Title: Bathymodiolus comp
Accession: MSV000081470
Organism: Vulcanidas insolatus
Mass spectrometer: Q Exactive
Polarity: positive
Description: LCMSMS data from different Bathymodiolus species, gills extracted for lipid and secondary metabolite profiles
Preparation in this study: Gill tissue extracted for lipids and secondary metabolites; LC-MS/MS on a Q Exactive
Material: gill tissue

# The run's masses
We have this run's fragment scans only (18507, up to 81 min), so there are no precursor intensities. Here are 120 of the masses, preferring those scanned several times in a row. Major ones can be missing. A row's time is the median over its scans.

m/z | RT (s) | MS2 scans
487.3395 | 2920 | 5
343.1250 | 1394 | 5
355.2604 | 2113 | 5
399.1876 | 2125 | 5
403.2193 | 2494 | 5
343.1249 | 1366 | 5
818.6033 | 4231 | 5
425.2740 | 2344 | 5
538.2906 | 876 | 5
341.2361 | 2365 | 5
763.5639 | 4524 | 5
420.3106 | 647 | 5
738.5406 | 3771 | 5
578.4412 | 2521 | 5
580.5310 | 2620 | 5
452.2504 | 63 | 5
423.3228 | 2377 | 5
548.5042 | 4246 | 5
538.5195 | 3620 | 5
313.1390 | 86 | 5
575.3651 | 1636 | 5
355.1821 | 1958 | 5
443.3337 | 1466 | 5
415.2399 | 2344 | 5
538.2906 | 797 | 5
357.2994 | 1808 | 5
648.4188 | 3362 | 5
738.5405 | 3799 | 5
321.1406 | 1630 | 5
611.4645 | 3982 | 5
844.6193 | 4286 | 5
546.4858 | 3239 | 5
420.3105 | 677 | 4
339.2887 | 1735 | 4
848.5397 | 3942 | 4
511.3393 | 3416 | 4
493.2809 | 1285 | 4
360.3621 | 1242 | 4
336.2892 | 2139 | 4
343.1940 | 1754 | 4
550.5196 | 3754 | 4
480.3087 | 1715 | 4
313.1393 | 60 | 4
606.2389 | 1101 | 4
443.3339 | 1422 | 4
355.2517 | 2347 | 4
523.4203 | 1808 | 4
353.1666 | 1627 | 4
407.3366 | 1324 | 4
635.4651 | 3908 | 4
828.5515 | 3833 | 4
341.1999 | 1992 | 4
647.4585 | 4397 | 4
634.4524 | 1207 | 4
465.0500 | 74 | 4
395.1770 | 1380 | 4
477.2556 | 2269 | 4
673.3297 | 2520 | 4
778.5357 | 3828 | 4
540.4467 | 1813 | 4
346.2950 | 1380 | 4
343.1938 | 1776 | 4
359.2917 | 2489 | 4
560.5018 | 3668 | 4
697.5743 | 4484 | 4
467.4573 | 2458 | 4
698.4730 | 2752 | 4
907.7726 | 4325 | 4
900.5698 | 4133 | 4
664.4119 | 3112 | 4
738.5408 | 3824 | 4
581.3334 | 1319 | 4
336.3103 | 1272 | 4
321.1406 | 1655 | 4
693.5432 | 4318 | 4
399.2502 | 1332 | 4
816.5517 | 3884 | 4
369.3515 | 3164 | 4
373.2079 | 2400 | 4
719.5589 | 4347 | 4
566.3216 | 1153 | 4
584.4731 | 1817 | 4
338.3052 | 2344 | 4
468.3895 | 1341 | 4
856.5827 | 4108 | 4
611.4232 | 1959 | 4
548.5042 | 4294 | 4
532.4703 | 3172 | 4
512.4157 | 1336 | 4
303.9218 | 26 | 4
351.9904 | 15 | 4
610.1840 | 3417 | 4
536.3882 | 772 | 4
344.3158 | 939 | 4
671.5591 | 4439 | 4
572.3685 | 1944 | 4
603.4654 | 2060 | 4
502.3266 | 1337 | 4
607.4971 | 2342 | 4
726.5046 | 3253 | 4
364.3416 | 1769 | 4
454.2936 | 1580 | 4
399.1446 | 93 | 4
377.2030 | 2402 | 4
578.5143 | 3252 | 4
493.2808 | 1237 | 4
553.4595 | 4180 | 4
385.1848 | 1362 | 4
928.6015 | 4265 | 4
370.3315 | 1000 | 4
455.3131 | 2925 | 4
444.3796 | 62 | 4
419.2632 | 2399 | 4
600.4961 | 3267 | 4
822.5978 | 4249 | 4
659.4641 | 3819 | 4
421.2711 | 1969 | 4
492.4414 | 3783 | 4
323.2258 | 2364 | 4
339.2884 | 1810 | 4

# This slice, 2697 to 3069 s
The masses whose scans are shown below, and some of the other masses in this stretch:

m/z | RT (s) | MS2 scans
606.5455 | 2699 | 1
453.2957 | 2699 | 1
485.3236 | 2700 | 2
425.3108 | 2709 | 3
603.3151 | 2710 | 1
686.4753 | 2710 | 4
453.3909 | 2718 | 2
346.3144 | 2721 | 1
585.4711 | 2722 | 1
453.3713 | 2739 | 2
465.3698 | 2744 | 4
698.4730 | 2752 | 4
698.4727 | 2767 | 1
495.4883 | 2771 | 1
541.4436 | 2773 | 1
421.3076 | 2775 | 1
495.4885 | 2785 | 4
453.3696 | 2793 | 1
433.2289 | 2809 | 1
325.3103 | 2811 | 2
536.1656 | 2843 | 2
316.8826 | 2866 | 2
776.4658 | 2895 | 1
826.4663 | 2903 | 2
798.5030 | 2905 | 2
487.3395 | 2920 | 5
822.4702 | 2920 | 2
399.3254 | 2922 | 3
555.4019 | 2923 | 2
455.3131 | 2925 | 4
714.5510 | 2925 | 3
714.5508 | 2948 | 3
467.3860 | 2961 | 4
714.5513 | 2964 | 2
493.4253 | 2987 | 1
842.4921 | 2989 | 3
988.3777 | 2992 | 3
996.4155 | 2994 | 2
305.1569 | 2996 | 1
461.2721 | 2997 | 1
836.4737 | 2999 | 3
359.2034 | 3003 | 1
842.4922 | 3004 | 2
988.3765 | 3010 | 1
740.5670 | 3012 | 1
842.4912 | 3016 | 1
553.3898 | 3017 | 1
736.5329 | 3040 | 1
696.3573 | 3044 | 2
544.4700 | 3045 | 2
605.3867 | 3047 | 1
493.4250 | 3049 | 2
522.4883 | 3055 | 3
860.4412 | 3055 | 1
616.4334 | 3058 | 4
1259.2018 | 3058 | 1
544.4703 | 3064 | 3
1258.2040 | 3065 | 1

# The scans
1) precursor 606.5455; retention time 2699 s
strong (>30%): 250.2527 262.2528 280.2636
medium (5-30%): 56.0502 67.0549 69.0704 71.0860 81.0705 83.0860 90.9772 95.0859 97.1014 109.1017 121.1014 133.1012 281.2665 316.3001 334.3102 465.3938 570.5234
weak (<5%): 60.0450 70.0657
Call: Ion C38H72NO4+, likely [M+H]+ of C38H71NO4; structure open.
Assigned peaks: 56.0502: C3H6N+; 60.0450: C2H6NO+; 67.0549: C5H7+; 69.0704: C5H9+; 70.0657: C4H8N+; 71.0860: C5H11+; 81.0705: C6H9+; 83.0860: C6H11+; 95.0859: C7H11+; 97.1014: C7H13+; 109.1017: C8H13+; 121.1014: C9H13+; 133.1012: C10H13+; 250.2527: C17H32N+; 262.2528: C18H32N+; 280.2636: C18H34NO+; 316.3001: C22H38N+; 465.3938: C29H53O4+

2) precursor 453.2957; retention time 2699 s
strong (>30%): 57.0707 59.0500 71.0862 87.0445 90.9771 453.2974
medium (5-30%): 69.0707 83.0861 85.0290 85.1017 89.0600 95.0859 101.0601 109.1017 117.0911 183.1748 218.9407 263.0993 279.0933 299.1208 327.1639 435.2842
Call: By mass alone: 117.0911 C6H13O2+, 109.1017 C8H13+, 101.0601 C5H9O2+, 95.0859 C7H11+, 89.0600 C4H9O2+, 87.0445 C4H7O2+, 85.1017 C6H13+, 85.0290 C4H5O2+, 83.0861 C6H11+, 71.0862 C5H11+. Possible markers: 89.0600 (polyethylene glycol unit).

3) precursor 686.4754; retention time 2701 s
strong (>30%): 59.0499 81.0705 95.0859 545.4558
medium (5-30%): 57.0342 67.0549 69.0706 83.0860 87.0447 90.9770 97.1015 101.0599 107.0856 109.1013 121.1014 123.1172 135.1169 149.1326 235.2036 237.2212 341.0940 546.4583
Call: Fragments are those of a phosphatidylethanolamine. Mass fits PE 32:3, C37H68NO8P, as [M+H]+.
Assigned peaks: 57.0342: C3H5O+; 59.0499: C3H7O+; 67.0549: C5H7+; 69.0706: C5H9+; 81.0705: C6H9+; 83.0860: C6H11+; 87.0447: C4H7O2+; 95.0859: C7H11+; 97.1015: C7H13+; 101.0599: C5H9O2+; 107.0856: C8H11+; 109.1013: C8H13+; 121.1014: C9H13+; 123.1172: C9H15+; 135.1169: C10H15+; 149.1326: C11H17+; 237.2212: C16H29O+

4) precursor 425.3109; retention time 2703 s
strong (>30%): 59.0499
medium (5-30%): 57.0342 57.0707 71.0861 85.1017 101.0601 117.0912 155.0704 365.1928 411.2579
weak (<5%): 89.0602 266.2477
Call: [M+H]+ of C21H44O8: PPG (7), CC(O)COC(C)COC(C)COC(C)COC(C)COC(C)COC(C)CO, or an isomer much like it. Class: Organooxygen compounds.
Chance of each structure for C21H44O8 [M+H]+: PPG (7), CC(O)COC(C)COC(C)COC(C)COC(C)COC(C)COC(C)CO (47%); other (53%)
Assigned peaks: 57.0342: C3H5O+; 57.0707: C4H9+; 59.0499: C3H7O+; 71.0861: C5H11+; 85.1017: C6H13+; 89.0602: C4H9O2+; 101.0601: C5H9O2+; 117.0912: C6H13O2+; 155.0704: C8H11O3+

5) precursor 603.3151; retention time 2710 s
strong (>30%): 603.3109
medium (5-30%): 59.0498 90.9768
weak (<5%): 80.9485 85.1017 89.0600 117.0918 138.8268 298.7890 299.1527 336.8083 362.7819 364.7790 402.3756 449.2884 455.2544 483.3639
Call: By mass alone: 117.0918 C6H13O2+, 89.0600 C4H9O2+, 85.1017 C6H13+, 59.0498 C3H7O+. Possible markers: 89.0600 (polyethylene glycol unit).

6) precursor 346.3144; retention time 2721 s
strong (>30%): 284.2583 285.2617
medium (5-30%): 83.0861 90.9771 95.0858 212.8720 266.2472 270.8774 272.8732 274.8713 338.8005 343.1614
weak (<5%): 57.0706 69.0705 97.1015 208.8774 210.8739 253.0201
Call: By mass alone: 95.0858 C7H11+, 83.0861 C6H11+.

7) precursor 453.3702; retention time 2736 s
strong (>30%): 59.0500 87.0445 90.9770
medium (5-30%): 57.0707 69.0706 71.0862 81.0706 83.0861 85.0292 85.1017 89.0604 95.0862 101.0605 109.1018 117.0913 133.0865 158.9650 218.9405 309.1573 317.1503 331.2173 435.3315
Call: By mass alone: 133.0865 C6H13O3+, 117.0913 C6H13O2+, 109.1018 C8H13+, 101.0605 C5H9O2+, 95.0862 C7H11+, 89.0604 C4H9O2+, 87.0445 C4H7O2+, 85.1017 C6H13+, 85.0292 C4H5O2+, 83.0861 C6H11+, 81.0706 C6H9+, 71.0862 C5H11+, 69.0706 C5H9+. Possible markers: 89.0604 (polyethylene glycol unit).

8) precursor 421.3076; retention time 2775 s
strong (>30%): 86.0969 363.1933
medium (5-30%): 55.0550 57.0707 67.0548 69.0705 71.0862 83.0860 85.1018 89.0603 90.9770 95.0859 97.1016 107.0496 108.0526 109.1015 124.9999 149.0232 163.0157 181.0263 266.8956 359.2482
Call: By mass alone: 109.1015 C8H13+, 107.0496 C7H7O+, 97.1016 C7H13+, 95.0859 C7H11+, 89.0603 C4H9O2+, 86.0969 C5H12N+, 85.1018 C6H13+, 83.0860 C6H11+, 71.0862 C5H11+, 69.0705 C5H9+, 67.0548 C5H7+. Possible markers: 89.0603 (polyethylene glycol unit).

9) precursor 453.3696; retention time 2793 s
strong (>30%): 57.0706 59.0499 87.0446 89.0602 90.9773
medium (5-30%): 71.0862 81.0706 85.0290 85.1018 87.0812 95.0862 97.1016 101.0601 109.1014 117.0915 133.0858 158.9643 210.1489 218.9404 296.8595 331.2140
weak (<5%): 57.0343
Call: By mass alone: 117.0915 C6H13O2+, 109.1014 C8H13+, 101.0601 C5H9O2+, 97.1016 C7H13+, 95.0862 C7H11+, 89.0602 C4H9O2+, 87.0812 C5H11O+, 87.0446 C4H7O2+, 85.1018 C6H13+, 85.0290 C4H5O2+, 81.0706 C6H9+, 71.0862 C5H11+. Possible markers: 89.0602 (polyethylene glycol unit).

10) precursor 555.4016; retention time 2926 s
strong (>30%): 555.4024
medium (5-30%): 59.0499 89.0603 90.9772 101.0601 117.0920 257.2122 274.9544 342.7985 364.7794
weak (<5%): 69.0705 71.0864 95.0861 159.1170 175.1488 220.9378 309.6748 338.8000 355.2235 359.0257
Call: Ion formula probably C33H56NaO5+.
Assigned peaks: 59.0499: C3H7O+; 69.0705: C5H9+; 71.0864: C5H11+; 95.0861: C7H11+; 101.0601: C5H9O2+; 117.0920: C6H13O2+; 159.1170: C12H15+; 175.1488: C13H19+; 257.2122: C15H29O3+; 555.4024: C33H56NaO5+ (precursor)

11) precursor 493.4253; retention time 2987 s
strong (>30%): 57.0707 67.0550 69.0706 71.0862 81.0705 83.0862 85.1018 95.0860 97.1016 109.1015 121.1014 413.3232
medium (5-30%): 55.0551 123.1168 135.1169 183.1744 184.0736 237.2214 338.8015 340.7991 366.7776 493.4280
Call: By mass alone: 135.1169 C10H15+, 123.1168 C9H15+, 121.1014 C9H13+, 109.1015 C8H13+, 97.1016 C7H13+, 95.0860 C7H11+, 85.1018 C6H13+, 83.0862 C6H11+, 81.0705 C6H9+, 71.0862 C5H11+, 69.0706 C5H9+, 67.0550 C5H7+.

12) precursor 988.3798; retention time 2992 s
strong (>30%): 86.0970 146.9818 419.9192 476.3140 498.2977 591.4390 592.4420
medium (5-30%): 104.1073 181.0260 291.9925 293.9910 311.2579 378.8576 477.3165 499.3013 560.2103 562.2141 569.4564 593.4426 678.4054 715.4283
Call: By mass alone: 104.1073 C5H14NO+, 86.0970 C5H12N+.

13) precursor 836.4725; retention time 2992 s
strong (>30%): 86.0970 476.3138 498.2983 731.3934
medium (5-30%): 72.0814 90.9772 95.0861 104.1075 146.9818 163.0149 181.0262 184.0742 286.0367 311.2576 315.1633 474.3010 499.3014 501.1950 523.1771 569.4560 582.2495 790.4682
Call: Mass differences fit CH2O2 to 790.4682. By mass alone: 104.1075 C5H14NO+, 95.0861 C7H11+, 86.0970 C5H12N+, 72.0814 C4H10N+. Possible markers: 104.1075 (choline).

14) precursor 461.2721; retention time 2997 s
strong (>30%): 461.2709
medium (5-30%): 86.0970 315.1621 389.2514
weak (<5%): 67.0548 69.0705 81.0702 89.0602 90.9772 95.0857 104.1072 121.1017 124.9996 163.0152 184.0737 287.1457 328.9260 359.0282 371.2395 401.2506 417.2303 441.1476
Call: By mass alone: 121.1017 C9H13+, 104.1072 C5H14NO+, 95.0857 C7H11+, 89.0602 C4H9O2+, 86.0970 C5H12N+, 81.0702 C6H9+, 69.0705 C5H9+, 67.0548 C5H7+. Possible markers: 104.1072 (choline).

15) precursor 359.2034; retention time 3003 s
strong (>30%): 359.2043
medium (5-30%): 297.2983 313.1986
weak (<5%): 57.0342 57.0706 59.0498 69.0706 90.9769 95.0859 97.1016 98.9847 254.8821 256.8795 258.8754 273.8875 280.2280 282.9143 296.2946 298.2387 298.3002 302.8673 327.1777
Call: Mass differences fit CH2O2 to 313.1986. By mass alone: 95.0859 C7H11+, 69.0706 C5H9+, 59.0498 C3H7O+, 57.0706 C4H9+.

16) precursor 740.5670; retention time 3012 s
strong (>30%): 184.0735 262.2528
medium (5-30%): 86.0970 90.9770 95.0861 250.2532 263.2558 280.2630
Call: By mass alone: 95.0861 C7H11+, 86.0970 C5H12N+.

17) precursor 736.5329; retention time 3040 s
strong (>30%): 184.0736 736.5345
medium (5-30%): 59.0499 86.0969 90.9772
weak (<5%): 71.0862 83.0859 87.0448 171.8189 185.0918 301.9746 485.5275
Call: By mass alone: 87.0448 C4H7O2+, 86.0969 C5H12N+, 83.0859 C6H11+, 71.0862 C5H11+, 59.0499 C3H7O+.

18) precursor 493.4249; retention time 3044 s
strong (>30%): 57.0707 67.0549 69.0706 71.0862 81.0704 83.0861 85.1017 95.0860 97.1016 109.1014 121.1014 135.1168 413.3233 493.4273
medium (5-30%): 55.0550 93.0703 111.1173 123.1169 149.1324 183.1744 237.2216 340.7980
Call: Ion formula probably C31H57O4+.
Assigned peaks: 55.0550: C4H7+; 57.0707: C4H9+; 67.0549: C5H7+; 69.0706: C5H9+; 71.0862: C5H11+; 81.0704: C6H9+; 83.0861: C6H11+; 85.1017: C6H13+; 93.0703: C7H9+; 95.0860: C7H11+; 97.1016: C7H13+; 109.1014: C8H13+; 111.1173: C8H15+; 121.1014: C9H13+; 123.1169: C9H15+; 135.1168: C10H15+; 149.1324: C11H17+; 183.1744: C12H23O+; 237.2216: C16H29O+; 493.4273: C31H57O4+ (precursor)

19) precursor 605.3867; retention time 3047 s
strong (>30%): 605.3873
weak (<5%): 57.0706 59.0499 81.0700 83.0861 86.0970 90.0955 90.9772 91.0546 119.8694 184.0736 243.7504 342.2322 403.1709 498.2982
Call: By mass alone: 91.0546 C7H7+, 86.0970 C5H12N+, 83.0861 C6H11+, 81.0700 C6H9+, 59.0499 C3H7O+. Possible markers: 91.0546 (benzyl or tropylium).

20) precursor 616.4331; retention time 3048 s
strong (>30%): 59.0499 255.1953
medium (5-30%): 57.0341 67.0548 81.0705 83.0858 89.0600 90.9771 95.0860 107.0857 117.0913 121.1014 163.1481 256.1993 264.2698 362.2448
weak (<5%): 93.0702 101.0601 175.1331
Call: Tentatively the lipid PE 28:1 (C33H64NO8P, [M+H-H2O]+). This ion alone may not settle the call.
Assigned peaks: 57.0341: C3H5O+; 59.0499: C3H7O+; 67.0548: C5H7+; 81.0705: C6H9+; 83.0858: C6H11+; 93.0702: C7H9+; 95.0860: C7H11+; 101.0601: C5H9O2+; 107.0857: C8H11+; 117.0913: C6H13O2+; 121.1014: C9H13+; 163.1481: C12H19+; 175.1331: C9H19O3+; 255.1953: C15H27O3+; 264.2698: C18H34N+

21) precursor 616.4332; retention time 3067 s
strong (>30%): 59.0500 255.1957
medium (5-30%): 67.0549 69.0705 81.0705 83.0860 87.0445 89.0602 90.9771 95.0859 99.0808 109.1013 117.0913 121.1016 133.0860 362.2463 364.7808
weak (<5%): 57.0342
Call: Tentatively the lipid PE 28:1 (C33H64NO8P, [M+H-H2O]+). This ion alone may not settle the call.
Assigned peaks: 57.0342: C3H5O+; 59.0500: C3H7O+; 67.0549: C5H7+; 69.0705: C5H9+; 81.0705: C6H9+; 83.0860: C6H11+; 87.0445: C4H7O2+; 95.0859: C7H11+; 99.0808: C6H11O+; 109.1013: C8H13+; 117.0913: C6H13O2+; 121.1016: C9H13+; 255.1957: C15H27O3+; 362.2463: C18H37NO4P+

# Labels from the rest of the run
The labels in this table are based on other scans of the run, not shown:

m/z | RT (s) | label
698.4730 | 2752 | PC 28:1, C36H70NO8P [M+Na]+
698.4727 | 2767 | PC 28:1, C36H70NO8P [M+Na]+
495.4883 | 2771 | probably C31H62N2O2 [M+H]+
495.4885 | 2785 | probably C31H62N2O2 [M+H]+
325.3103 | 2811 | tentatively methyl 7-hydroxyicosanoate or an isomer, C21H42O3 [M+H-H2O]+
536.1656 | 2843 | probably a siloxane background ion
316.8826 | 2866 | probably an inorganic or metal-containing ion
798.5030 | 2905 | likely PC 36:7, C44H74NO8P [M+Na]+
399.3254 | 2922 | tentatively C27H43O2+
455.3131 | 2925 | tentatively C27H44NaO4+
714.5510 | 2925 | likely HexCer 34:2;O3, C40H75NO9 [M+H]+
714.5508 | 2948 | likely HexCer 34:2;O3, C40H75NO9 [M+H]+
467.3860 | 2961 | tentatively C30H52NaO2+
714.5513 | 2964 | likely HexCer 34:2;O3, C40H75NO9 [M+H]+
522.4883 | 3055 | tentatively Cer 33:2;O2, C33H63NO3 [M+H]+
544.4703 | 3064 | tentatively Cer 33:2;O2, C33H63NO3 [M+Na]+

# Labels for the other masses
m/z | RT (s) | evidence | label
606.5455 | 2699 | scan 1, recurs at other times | probably C38H71NO4 [M+H]+ (perhaps background, or a peak's tail)
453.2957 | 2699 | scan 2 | unknown
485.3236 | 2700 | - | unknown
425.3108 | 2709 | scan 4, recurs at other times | PPG (7) or an isomer, C21H44O8 [M+H]+, usually a lab contaminant (perhaps background, or a peak's tail)
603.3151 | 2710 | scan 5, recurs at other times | unknown (perhaps background, or a peak's tail)
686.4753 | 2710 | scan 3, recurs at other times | PE 32:3, C37H68NO8P [M+H]+ (perhaps background, or a peak's tail)
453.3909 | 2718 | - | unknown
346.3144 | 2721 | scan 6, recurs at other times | unknown (perhaps background, or a peak's tail)
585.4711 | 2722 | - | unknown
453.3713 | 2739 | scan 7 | unknown
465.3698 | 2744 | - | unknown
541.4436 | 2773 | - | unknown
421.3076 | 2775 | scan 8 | unknown
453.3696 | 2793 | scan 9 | unknown
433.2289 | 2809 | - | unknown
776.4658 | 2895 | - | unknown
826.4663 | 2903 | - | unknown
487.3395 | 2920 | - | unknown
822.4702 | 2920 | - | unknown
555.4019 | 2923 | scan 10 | tentatively C33H56NaO5+
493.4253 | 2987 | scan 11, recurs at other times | unknown (perhaps background, or a peak's tail)
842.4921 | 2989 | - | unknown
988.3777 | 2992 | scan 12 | unknown
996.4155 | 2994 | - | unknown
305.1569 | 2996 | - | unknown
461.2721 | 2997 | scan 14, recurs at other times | unknown (perhaps background, or a peak's tail)
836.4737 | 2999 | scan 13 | unknown
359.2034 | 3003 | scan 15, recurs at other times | unknown (perhaps background, or a peak's tail)
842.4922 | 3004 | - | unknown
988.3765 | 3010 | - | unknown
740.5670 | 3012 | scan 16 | unknown
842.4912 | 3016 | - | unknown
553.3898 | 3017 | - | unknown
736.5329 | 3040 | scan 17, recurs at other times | unknown (perhaps background, or a peak's tail)
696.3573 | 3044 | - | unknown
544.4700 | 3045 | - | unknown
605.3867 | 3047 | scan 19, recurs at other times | unknown (perhaps background, or a peak's tail)
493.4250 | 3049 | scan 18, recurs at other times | tentatively C31H57O4+ (perhaps background, or a peak's tail)
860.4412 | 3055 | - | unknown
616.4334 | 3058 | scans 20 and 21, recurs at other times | tentatively PE 28:1, C33H64NO8P [M+H-H2O]+ (perhaps background, or a peak's tail)
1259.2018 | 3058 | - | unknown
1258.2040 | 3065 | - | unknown